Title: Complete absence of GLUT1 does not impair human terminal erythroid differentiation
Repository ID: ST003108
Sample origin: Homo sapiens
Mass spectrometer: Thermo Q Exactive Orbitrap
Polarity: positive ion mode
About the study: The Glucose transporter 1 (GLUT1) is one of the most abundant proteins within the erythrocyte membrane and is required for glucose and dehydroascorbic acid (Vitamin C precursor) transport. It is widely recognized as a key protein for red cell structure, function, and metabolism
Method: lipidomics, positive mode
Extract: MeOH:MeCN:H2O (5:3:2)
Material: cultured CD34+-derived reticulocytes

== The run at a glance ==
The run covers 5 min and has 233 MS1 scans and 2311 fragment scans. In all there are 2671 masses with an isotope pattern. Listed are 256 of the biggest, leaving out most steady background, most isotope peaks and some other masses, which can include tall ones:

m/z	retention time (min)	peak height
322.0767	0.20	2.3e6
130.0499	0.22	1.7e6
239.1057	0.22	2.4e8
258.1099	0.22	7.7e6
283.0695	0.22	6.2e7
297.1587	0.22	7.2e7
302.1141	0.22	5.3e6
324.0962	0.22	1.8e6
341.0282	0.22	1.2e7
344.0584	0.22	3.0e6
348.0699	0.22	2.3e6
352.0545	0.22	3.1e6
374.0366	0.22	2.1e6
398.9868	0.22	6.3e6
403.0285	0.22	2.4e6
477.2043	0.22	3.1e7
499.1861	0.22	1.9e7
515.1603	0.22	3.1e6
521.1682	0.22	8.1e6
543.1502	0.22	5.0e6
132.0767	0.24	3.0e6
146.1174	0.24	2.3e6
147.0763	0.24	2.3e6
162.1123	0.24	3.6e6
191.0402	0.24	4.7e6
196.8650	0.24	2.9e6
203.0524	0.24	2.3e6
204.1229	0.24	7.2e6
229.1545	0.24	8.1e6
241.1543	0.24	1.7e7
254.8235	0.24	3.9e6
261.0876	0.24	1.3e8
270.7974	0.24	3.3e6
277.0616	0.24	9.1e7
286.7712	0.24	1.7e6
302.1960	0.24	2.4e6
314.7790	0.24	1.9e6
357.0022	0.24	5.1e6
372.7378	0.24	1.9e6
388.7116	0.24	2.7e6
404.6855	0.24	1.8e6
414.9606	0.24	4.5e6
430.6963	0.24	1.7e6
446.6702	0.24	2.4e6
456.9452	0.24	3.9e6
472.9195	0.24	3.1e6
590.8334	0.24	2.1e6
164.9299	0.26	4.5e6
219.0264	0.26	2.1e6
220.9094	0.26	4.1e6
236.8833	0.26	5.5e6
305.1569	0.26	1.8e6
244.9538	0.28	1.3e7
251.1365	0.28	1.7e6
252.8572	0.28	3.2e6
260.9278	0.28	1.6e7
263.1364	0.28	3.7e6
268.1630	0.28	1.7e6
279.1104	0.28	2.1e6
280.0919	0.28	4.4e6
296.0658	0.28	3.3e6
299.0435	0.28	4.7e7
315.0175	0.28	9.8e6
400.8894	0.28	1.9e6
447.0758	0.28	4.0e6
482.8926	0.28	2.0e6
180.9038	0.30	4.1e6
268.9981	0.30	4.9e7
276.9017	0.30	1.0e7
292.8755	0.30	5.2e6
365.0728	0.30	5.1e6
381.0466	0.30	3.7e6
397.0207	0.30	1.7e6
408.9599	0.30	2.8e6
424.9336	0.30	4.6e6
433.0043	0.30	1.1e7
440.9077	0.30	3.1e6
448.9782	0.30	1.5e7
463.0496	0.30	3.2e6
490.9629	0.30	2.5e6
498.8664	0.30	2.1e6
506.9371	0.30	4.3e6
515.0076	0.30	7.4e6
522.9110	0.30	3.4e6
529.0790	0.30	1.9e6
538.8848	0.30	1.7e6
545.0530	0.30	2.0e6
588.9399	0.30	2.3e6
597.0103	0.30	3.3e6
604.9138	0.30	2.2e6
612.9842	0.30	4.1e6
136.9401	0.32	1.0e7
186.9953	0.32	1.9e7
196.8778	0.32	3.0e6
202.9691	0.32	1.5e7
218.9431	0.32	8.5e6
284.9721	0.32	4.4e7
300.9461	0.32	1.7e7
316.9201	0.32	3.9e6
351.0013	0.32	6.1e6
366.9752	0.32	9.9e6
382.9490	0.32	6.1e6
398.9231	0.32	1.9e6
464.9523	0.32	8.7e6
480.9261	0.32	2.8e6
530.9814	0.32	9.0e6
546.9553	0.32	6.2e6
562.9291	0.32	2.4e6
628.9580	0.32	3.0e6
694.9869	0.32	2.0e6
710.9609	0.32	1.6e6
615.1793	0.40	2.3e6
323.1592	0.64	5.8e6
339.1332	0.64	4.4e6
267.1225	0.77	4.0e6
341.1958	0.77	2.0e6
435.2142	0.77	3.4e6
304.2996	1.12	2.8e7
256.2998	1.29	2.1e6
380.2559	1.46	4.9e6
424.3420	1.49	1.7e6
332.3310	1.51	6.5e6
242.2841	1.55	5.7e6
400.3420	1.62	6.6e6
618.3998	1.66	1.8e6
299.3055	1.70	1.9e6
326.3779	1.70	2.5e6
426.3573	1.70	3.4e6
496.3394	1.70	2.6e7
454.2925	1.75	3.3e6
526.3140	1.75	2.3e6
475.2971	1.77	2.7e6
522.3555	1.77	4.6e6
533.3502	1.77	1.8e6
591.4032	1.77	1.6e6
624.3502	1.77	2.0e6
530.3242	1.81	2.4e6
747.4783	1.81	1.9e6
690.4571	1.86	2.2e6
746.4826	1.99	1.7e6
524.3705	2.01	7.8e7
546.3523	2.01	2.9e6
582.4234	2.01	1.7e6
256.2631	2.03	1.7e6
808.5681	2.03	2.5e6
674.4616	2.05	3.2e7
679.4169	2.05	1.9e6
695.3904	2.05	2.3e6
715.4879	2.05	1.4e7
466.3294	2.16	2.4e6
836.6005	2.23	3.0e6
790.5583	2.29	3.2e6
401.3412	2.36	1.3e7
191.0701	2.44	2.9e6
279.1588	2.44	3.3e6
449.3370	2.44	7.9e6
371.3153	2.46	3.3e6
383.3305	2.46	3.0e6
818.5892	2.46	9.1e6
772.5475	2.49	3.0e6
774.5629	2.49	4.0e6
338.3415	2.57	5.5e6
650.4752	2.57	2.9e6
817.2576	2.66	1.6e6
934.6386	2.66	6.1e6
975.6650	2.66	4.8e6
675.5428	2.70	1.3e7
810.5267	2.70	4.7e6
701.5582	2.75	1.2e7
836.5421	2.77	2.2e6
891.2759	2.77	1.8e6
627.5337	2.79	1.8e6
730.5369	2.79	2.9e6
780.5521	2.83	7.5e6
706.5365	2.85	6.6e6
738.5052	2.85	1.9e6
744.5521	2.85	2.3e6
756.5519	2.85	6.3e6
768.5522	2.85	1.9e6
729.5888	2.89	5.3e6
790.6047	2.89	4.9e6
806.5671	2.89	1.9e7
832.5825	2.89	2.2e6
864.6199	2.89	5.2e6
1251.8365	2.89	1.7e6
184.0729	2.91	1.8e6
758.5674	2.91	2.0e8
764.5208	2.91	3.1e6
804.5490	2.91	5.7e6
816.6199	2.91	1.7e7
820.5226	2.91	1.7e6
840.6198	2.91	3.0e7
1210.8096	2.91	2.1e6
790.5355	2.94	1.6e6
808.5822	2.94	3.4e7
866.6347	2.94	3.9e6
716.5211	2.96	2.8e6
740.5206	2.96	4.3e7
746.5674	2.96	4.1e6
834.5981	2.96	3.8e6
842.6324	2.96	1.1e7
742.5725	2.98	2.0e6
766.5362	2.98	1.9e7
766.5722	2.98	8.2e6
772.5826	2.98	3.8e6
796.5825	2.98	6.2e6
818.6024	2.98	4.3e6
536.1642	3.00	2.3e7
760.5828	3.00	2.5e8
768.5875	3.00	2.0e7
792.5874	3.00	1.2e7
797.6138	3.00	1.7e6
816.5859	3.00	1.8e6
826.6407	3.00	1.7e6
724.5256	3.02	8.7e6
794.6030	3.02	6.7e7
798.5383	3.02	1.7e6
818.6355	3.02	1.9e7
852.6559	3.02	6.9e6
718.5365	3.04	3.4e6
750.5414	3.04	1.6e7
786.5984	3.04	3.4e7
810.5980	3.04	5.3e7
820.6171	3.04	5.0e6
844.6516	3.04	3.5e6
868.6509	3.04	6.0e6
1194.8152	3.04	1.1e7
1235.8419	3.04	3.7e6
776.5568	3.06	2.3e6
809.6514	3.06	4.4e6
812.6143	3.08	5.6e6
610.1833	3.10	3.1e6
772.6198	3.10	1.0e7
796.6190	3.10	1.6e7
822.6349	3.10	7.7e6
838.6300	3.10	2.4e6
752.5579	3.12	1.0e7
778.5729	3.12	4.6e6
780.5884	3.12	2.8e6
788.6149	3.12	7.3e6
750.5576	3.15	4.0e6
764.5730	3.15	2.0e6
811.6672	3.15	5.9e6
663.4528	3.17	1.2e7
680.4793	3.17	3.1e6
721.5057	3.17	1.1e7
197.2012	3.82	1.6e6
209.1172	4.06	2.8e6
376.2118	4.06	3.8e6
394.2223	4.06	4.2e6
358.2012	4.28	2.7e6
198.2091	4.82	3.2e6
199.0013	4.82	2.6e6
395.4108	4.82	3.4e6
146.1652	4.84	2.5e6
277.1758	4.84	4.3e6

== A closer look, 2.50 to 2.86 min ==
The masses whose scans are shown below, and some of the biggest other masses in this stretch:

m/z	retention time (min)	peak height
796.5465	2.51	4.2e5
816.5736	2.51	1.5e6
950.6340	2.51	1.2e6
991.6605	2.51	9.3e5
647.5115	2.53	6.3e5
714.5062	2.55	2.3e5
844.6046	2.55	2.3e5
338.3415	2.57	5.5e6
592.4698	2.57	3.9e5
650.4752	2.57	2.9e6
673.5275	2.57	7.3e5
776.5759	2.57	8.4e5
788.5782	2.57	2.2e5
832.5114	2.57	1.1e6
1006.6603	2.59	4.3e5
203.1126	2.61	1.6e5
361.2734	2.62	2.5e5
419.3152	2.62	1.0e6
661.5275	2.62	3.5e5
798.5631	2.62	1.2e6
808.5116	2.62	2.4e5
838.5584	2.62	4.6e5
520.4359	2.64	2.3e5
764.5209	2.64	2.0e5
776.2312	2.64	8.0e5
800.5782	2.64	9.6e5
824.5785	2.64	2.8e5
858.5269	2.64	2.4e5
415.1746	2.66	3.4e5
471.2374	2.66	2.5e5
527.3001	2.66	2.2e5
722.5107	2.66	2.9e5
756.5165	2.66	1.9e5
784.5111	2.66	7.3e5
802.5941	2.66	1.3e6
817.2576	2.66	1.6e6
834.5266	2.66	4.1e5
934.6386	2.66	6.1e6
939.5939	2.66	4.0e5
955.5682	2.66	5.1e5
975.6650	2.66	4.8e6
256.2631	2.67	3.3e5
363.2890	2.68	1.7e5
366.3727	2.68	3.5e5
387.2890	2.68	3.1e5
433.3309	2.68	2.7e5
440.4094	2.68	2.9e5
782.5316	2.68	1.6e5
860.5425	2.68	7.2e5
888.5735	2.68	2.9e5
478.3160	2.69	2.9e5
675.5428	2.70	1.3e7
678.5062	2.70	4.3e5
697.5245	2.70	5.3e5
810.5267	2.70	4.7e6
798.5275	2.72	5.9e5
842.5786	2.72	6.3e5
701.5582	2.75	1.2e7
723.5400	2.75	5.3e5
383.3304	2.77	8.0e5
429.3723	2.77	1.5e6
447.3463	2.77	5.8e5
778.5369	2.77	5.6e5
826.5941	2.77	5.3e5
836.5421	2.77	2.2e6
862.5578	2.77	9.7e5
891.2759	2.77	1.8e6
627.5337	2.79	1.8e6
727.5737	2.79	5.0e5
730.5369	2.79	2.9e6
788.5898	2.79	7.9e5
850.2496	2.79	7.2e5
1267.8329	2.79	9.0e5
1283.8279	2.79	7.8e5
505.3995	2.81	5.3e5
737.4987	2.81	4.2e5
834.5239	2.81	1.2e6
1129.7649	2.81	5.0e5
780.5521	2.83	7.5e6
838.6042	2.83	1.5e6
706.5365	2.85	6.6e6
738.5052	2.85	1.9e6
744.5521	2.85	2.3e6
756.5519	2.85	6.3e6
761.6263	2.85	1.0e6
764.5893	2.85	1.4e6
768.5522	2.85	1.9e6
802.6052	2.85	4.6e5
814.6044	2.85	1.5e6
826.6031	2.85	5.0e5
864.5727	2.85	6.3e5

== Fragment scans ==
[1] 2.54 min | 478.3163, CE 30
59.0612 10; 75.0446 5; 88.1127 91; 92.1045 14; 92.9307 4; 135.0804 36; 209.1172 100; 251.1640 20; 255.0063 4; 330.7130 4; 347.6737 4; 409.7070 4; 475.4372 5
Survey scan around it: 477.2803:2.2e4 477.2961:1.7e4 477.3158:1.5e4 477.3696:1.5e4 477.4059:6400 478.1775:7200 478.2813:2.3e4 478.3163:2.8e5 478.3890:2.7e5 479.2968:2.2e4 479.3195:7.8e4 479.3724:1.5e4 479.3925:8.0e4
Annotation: Tentative composition C27H44NO6+. The spectrum may be mixed.
Assigned peaks: 75.0446 C3H7O2+ | 135.0804 C9H11O+ | 209.1172 C12H17O3+

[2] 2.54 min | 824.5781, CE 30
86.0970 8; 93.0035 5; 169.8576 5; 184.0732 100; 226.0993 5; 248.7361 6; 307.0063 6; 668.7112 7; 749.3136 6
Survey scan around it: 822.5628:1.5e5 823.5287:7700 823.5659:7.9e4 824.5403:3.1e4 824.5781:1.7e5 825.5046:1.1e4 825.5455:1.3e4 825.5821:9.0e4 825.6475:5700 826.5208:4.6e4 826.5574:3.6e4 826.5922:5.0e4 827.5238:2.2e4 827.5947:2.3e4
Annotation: C46H83NO9P+; most likely C46H82NO9P as [M+H]+. No structure assigned.
Assigned peaks: 86.0970 C5H12N+ | 184.0732 C5H15NO4P+

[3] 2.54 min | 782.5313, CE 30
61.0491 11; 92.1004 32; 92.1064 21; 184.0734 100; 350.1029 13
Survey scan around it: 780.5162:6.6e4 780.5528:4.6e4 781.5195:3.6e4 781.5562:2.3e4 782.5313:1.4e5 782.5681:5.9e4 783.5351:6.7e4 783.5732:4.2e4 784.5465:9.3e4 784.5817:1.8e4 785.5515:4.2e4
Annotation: Tentative composition C43H77NO9P+.
Assigned peaks: 184.0734 C5H15NO4P+

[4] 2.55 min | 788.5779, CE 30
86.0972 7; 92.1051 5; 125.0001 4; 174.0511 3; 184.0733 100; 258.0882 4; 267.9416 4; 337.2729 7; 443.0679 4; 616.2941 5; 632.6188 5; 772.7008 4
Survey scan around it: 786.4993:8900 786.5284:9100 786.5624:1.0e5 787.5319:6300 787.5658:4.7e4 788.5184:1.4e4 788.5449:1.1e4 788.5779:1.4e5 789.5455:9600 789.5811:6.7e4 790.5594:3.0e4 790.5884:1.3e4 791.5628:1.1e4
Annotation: Tentative composition C43H83NO9P+.
Assigned peaks: 86.0972 C5H12N+ | 125.0001 C2H6O4P+ | 184.0733 C5H15NO4P+

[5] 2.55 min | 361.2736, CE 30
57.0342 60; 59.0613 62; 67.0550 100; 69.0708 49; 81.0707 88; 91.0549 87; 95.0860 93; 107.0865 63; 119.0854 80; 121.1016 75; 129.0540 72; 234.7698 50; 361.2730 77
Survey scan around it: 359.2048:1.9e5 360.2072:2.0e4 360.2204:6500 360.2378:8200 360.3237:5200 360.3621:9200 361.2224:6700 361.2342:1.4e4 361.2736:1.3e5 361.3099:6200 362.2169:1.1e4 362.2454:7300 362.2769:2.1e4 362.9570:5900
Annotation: Composition C23H37O3+; not identified further.
Ranked candidates for C23H36O3 [M+H]+: O-Arachidonoyl Glycidol, CCCCCC=CCC=CCC=CCC=CCCCC(=O)OCC1CO1 20% | Drostanolone propionate, CCC(=O)OC1CCC2C3CCC4CC(=O)C(C)CC4(C)C3CCC12C 5% | none of these 75%
Assigned peaks: 57.0342 C3H5O+ | 67.0550 C5H7+ | 69.0708 C5H9+ | 81.0707 C6H9+ | 91.0549 C7H7+ | 95.0860 C7H11+ | 107.0865 C8H11+ | 119.0854 C9H11+ | 121.1016 C9H13+ | 361.2730 precursor

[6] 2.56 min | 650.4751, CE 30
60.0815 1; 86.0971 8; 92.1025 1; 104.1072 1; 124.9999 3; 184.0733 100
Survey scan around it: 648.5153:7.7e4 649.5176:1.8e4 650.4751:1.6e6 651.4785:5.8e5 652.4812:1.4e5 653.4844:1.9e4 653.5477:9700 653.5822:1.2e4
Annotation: PC 26:0, C34H68NO8P, [M+H]+; phosphatidylcholine by its class-specific fragments.
Assigned peaks: 86.0971 C5H12N+ | 184.0733 C5H15NO4P+

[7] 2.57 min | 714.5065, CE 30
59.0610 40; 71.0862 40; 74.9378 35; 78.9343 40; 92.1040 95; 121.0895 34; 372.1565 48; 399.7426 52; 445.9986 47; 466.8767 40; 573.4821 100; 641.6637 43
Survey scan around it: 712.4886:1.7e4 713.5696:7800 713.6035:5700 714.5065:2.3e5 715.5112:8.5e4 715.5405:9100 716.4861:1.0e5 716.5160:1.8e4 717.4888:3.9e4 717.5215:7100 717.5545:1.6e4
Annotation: Tentatively the lipid PE 34:3 (C39H72NO8P, [M+H]+). Much of the strong signal is not assigned to this ion.

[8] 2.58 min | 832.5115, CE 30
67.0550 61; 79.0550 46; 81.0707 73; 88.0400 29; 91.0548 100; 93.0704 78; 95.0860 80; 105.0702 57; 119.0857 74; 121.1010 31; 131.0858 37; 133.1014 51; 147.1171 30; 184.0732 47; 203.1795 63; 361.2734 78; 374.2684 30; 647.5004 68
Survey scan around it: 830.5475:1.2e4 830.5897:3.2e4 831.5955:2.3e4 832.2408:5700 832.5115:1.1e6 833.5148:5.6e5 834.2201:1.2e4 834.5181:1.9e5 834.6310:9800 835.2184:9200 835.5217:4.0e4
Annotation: Tentatively the lipid PS 40:8 (C46H74NO10P, [M+H]+).
Assigned peaks: 67.0550 C5H7+ | 79.0550 C6H7+ | 81.0707 C6H9+ | 88.0400 C3H6NO2+ | 91.0548 C7H7+ | 93.0704 C7H9+ | 95.0860 C7H11+ | 105.0702 C8H9+ | 119.0857 C9H11+ | 121.1010 C9H13+ | 131.0858 C10H11+ | 133.1014 C10H13+ | 147.1171 C11H15+ | 184.0732 C5H15NO4P+ | 203.1795 C15H23+

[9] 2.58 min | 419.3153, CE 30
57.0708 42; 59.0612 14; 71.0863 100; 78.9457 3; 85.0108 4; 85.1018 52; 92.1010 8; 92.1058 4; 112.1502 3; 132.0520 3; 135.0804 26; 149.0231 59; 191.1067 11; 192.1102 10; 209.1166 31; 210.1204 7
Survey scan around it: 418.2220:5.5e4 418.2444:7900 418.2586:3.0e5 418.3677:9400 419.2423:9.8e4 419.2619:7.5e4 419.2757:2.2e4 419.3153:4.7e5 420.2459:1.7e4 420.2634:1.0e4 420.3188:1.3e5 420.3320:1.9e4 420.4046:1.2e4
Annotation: C26H43O4+; most likely C26H42O4 as [M+H]+. No structure assigned. Class: Benzene and substituted derivatives.
Assigned peaks: 57.0708 C4H9+ | 71.0863 C5H11+ | 85.1018 C6H13+ | 135.0804 C9H11O+ | 149.0231 C8H5O3+ | 191.1067 C12H15O2+

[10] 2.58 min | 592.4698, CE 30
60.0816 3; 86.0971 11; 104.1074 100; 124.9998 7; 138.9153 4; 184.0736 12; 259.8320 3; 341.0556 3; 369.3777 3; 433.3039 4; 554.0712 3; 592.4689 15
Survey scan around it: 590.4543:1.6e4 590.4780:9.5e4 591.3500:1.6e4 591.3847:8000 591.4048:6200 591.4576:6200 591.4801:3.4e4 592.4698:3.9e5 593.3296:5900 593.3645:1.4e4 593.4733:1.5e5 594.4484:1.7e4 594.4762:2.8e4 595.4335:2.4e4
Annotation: Lipid LPC O-24:1 (C32H66NO6P, [M+H]+); chains and positions are not fixed.
Assigned peaks: 86.0971 C5H12N+ | 104.1074 C5H14NO+ | 124.9998 C2H6O4P+ | 184.0736 C5H15NO4P+ | 592.4689 precursor

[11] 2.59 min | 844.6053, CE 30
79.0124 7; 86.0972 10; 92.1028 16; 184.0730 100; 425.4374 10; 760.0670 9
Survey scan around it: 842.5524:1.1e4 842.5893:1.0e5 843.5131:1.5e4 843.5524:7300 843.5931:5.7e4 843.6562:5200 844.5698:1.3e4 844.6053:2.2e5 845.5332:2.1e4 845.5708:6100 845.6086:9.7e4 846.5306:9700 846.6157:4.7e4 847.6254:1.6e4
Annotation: Tentative composition C46H87NO10P+.
Assigned peaks: 86.0972 C5H12N+ | 425.4374 C28H57O2+

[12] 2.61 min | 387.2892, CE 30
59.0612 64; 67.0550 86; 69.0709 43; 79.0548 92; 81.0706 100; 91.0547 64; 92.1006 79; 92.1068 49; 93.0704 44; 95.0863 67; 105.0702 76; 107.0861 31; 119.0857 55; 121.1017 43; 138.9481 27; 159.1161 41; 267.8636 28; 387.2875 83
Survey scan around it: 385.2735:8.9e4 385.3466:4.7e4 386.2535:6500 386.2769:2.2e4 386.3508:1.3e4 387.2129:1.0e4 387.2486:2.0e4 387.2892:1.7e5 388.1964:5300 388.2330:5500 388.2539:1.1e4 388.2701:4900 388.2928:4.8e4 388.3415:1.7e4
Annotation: Not annotated.

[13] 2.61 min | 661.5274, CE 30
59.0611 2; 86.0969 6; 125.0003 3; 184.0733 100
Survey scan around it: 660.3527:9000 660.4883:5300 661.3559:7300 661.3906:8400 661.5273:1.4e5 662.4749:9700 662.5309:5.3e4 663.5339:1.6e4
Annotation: C36H74N2O6P+; most likely C36H73N2O6P as [M+H]+. No structure assigned.
Assigned peaks: 86.0969 C5H12N+ | 184.0733 C5H15NO4P+

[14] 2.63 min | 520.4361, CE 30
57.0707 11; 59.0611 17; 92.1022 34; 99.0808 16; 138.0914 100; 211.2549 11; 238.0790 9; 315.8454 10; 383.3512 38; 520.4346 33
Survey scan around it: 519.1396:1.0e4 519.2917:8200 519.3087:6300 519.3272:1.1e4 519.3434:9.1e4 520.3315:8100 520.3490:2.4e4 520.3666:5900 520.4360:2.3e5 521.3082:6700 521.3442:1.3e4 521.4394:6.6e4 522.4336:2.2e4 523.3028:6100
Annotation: Unassigned.

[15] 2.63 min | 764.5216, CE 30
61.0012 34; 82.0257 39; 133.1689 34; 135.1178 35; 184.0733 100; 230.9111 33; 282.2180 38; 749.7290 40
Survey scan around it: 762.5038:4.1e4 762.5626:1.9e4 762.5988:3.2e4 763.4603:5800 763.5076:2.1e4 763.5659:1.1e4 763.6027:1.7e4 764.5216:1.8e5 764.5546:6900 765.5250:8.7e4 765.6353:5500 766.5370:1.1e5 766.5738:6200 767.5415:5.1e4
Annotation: Tentative composition C43H75NO8P+.

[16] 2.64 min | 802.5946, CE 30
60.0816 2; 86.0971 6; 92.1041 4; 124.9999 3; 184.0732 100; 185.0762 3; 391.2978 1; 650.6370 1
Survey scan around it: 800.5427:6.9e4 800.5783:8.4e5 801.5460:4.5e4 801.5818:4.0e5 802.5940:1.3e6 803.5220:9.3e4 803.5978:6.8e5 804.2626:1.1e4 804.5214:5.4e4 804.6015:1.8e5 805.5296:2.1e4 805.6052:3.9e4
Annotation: Lipid PC 36:2;O (C44H84NO9P, [M+H]+); chains and positions are not fixed.
Assigned peaks: 86.0971 C5H12N+ | 184.0732 C5H15NO4P+

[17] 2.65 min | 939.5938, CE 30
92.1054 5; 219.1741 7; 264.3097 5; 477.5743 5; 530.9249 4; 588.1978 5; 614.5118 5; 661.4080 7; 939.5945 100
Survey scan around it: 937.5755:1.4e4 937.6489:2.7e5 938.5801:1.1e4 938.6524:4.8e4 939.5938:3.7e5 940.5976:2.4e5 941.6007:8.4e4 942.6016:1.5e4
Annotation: Tentative composition C56H84NaO10+. This ion alone may not settle the call.

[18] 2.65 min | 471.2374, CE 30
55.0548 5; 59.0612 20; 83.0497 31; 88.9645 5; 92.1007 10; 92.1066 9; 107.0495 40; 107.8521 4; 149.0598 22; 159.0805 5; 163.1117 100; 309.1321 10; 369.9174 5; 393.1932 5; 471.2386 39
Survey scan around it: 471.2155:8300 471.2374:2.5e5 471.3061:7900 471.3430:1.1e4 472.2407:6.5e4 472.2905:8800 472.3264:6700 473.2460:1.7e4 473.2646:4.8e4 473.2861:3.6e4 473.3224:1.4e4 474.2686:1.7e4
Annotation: C27H35O7+; most likely C27H34O7 as [M+H]+. No structure assigned. A better scan would help confirm this.
Ranked candidates for C27H34O7 [M+H]+: CC(C)(C)c1cc(CCC(=O)OCC2(COC(=O)CCc3ccc(O)cc3)COC2)ccc1O (in silico) 16% | none of these 84%
Assigned peaks: 55.0548 C4H7+ | 83.0497 C5H7O+ | 107.0495 C7H7O+ | 149.0598 C9H9O2+ | 159.0805 C11H11O+ | 163.1117 C11H15O+ | 393.1932 C21H29O7+ (loss of C6H6) | 471.2386 precursor

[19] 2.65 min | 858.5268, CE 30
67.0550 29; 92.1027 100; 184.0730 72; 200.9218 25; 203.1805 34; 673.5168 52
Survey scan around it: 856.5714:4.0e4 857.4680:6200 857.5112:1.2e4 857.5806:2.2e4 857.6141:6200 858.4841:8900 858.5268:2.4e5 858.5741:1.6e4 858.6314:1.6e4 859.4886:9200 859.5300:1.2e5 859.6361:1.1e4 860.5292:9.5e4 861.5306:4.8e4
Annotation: Tentative composition C46H78NNaO10P+. This ion alone may not settle the call.

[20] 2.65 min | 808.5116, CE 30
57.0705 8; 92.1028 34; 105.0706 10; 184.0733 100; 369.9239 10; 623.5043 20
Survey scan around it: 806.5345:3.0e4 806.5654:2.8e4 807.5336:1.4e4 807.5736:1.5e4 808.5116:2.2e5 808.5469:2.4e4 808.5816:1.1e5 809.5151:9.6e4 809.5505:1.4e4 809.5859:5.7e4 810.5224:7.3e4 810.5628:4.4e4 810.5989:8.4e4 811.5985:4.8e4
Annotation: C44H75NO10P+; most likely C44H74NO10P as [M+H]+. No structure assigned.
Assigned peaks: 57.0705 C4H9+ | 105.0706 C8H9+ | 184.0733 C5H15NO4P+

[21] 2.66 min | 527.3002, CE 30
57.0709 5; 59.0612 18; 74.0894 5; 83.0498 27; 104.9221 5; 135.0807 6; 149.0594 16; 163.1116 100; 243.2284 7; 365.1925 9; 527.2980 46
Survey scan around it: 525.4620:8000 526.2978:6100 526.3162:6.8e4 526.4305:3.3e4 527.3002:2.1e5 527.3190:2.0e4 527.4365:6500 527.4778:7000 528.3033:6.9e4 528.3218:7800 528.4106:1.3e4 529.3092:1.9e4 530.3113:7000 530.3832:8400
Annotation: No confident match or formula.

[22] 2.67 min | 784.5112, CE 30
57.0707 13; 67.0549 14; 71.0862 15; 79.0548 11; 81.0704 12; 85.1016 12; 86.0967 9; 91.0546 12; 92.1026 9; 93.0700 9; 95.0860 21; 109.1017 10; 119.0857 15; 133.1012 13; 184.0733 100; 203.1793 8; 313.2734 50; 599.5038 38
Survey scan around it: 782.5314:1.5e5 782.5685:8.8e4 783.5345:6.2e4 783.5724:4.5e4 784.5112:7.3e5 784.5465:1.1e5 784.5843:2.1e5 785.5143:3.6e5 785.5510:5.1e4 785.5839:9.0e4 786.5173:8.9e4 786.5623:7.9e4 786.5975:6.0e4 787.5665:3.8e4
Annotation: Lipid: PS 36:4 (C42H74NO10P, [M+H]+). Only the total of carbons and double bonds is known.
Assigned peaks: 57.0707 C4H9+ | 67.0549 C5H7+ | 71.0862 C5H11+ | 79.0548 C6H7+ | 81.0704 C6H9+ | 85.1016 C6H13+ | 91.0546 C7H7+ | 93.0700 C7H9+ | 95.0860 C7H11+ | 109.1017 C8H13+ | 119.0857 C9H11+ | 133.1012 C10H13+ | 203.1793 C15H23+ | 599.5038 C39H67O4+ (loss of C3H8NO6P)

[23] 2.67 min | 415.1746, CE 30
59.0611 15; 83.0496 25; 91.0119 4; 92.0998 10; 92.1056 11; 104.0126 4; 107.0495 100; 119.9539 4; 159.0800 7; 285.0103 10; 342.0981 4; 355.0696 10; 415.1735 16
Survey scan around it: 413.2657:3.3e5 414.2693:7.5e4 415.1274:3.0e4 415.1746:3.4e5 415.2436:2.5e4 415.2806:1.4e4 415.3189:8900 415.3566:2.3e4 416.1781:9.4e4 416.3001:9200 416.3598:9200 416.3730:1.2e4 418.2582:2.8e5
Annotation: Not annotated.

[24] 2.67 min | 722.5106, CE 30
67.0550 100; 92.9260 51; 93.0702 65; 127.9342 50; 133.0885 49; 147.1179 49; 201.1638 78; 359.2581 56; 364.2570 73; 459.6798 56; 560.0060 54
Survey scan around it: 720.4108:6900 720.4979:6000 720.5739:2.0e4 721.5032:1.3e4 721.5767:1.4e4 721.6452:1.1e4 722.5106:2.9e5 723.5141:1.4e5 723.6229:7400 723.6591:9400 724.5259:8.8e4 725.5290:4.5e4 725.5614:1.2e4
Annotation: Tentative composition C41H73NO7P+.
Assigned peaks: 67.0550 C5H7+ | 93.0702 C7H9+ | 147.1179 C11H15+ | 201.1638 C15H21+

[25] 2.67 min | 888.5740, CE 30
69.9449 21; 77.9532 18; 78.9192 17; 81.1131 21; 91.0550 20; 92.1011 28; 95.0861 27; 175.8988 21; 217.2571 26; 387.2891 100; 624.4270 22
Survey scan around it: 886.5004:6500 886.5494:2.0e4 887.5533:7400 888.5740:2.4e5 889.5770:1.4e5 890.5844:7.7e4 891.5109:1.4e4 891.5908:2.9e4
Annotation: Tentative composition C50H83NO10P+.

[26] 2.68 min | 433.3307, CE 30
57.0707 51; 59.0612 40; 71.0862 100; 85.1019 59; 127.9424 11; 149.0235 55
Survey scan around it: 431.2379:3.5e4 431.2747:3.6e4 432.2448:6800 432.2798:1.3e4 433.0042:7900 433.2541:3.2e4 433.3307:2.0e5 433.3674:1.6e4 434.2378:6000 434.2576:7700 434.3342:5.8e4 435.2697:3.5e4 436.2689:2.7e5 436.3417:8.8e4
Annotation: C27H45O4+; most likely C27H44O4 as [M+H]+. No structure assigned.
Ranked candidates for C27H44O4 [M+H]+: CC(C)CCCCCCCOC(=O)c1ccccc1C(=O)OCCCCCCC(C)C 14% | 2-O-decyl 1-O-nonyl benzene-1,2-dicarboxylate, CCCCCCCCCCOC(=O)c1ccccc1C(=O)OCCCCCCCCC 9% | none of these 77%
Assigned peaks: 57.0707 C4H9+ | 71.0862 C5H11+ | 85.1019 C6H13+ | 149.0235 C8H5O3+

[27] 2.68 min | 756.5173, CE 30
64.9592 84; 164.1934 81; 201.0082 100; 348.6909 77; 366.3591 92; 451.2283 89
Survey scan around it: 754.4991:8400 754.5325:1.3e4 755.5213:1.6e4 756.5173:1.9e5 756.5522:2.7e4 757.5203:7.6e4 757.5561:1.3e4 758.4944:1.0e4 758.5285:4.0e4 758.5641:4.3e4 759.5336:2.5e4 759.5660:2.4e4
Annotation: Tentative composition C41H75NO9P+. A better scan would help confirm this. Much of the strong signal is not assigned to this ion.

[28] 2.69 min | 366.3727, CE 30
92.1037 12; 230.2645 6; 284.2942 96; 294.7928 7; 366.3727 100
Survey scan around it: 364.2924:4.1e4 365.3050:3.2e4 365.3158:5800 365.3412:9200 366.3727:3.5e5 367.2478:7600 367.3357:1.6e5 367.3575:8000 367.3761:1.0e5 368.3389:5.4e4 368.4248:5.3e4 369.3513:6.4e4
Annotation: Composition C24H48NO+; not identified further. A better scan would help confirm this.

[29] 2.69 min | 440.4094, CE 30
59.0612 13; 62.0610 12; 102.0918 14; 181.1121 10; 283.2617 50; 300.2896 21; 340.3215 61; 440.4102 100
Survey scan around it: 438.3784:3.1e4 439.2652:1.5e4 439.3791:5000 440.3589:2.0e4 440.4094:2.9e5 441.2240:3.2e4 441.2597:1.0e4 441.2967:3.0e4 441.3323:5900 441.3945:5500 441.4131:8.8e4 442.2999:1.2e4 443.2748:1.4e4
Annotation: C27H54NO3+; most likely C27H53NO3 as [M+H]+. No structure assigned.

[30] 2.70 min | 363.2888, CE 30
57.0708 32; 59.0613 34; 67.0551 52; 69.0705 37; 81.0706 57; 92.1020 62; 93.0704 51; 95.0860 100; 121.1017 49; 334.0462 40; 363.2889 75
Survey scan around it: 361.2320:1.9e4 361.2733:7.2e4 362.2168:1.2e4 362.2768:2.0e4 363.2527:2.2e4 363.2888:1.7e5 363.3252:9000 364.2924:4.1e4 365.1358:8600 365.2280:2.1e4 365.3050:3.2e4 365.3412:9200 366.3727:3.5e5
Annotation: Tentative composition C23H39O3+.
Assigned peaks: 57.0708 C4H9+ | 67.0551 C5H7+ | 69.0705 C5H9+ | 81.0706 C6H9+ | 93.0704 C7H9+ | 95.0860 C7H11+ | 121.1017 C9H13+ | 363.2889 precursor

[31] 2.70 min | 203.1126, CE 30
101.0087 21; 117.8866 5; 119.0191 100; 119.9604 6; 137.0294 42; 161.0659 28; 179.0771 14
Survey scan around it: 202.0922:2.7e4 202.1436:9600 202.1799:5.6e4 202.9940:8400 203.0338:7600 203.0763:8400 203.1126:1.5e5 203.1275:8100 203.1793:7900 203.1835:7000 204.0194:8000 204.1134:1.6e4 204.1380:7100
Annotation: Likely magnesium adduct ion: MgC8H19O4+.

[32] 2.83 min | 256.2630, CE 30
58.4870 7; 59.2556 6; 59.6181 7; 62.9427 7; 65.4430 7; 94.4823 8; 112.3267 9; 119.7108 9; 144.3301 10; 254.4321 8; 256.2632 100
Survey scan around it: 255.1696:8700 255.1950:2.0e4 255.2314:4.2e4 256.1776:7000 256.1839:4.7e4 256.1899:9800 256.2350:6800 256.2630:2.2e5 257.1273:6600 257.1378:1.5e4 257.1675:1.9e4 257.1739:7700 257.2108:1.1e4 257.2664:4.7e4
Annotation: Tentative composition C16H34NO+. A better scan would help confirm this.

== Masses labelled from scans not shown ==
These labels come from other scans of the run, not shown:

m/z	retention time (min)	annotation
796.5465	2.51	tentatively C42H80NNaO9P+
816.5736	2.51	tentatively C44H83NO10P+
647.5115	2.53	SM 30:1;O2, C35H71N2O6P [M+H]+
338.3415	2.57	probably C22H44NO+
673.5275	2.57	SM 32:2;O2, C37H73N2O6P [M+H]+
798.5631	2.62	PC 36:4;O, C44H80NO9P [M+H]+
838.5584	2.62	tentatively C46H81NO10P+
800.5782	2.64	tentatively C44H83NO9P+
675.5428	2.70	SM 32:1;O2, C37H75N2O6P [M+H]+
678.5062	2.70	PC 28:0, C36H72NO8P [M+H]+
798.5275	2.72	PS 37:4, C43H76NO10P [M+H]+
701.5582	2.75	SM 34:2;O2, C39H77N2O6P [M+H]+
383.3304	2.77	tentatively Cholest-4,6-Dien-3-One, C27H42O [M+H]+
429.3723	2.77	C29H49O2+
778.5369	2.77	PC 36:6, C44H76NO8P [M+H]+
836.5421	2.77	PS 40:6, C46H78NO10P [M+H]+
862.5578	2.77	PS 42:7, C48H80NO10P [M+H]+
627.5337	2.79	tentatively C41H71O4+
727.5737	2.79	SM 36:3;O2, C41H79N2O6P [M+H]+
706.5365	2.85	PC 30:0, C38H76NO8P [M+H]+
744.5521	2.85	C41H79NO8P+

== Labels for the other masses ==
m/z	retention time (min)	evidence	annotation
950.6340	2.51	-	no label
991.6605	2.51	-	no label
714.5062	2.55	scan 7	tentatively PE 34:3, C39H72NO8P [M+H]+ (the spectrum may be mixed)
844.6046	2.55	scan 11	tentatively C46H87NO10P+
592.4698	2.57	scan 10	LPC O-24:1, C32H66NO6P [M+H]+
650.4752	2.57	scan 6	PC 26:0, C34H68NO8P [M+H]+
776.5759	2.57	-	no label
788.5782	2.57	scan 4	tentatively C43H83NO9P+
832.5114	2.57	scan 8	tentatively PS 40:8, C46H74NO10P [M+H]+
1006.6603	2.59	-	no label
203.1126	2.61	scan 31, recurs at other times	probably a magnesium adduct ion (perhaps background, or a peak's tail)
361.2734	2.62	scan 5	C23H37O3+
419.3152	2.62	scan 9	probably C26H42O4 [M+H]+
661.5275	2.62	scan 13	probably C36H73N2O6P [M+H]+
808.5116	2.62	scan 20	probably C44H74NO10P [M+H]+
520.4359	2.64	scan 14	no label
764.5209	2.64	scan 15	tentatively C43H75NO8P+
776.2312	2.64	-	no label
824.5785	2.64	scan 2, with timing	probably C46H82NO9P [M+H]+, though it may just be [M+Na]+ of the molecule that gives 802.5941 (PC 36:2;O)
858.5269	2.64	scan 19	tentatively C46H78NNaO10P+
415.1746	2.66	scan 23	no label
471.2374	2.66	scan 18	probably C27H34O7 [M+H]+
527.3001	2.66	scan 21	no label
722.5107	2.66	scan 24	tentatively C41H73NO7P+
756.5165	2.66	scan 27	tentatively C41H75NO9P+ (the spectrum may be mixed)
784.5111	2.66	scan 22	PS 36:4, C42H74NO10P [M+H]+
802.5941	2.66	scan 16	PC 36:2;O, C44H84NO9P [M+H]+
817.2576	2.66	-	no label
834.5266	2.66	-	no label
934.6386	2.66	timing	probably [M+NH4]+ of the molecule that gives 939.5939 (tentatively C56H84O10)
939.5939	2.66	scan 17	tentatively C56H84NaO10+, which with 934.6386 and 955.5682 fits [M+Na]+ of C56H84O10
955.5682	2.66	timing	probably [M+K]+ of the molecule that gives 939.5939 (tentatively C56H84O10)
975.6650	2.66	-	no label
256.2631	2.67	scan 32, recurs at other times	tentatively C16H34NO+ (perhaps background, or a peak's tail)
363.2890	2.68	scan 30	tentatively C23H39O3+
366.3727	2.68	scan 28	probably C24H48NO+
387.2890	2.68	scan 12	no label
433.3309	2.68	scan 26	probably C27H44O4 [M+H]+
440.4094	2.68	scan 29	probably C27H53NO3 [M+H]+
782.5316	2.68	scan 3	tentatively C43H77NO9P+
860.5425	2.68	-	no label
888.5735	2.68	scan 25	tentatively C50H83NO10P+
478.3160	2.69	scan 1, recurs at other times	tentatively C27H44NO6+ (the spectrum may be mixed) (perhaps background, or a peak's tail)
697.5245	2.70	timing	probably [M+Na]+ of the molecule that gives 675.5428 (SM 32:1;O2)
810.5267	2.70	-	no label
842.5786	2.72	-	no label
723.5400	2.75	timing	probably [M+Na]+ of the molecule that gives 701.5582 (SM 34:2;O2)
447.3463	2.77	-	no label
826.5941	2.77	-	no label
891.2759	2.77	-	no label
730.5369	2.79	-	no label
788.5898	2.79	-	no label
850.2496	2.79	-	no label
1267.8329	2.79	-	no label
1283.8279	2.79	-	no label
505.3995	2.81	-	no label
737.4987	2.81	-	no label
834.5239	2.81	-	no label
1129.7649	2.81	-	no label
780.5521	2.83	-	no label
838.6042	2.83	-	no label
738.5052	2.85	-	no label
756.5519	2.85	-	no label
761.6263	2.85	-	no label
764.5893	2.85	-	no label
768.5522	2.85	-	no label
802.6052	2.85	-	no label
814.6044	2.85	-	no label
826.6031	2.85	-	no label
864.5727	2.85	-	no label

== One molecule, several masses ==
- At 2.66 min, 3 masses probably come from one molecule, C56H84O10: 939.5939 [M+Na]+, 934.6386 [M+NH4]+ and 955.5682 [M+K]+.
- At 2.70 min, 2 masses probably come from one molecule, SM 32:1;O2 (C37H75N2O6P): 675.5428 [M+H]+ and 697.5245 [M+Na]+.
- At 2.75 min, 2 masses probably come from one molecule, SM 34:2;O2 (C39H77N2O6P): 701.5582 [M+H]+ and 723.5400 [M+Na]+.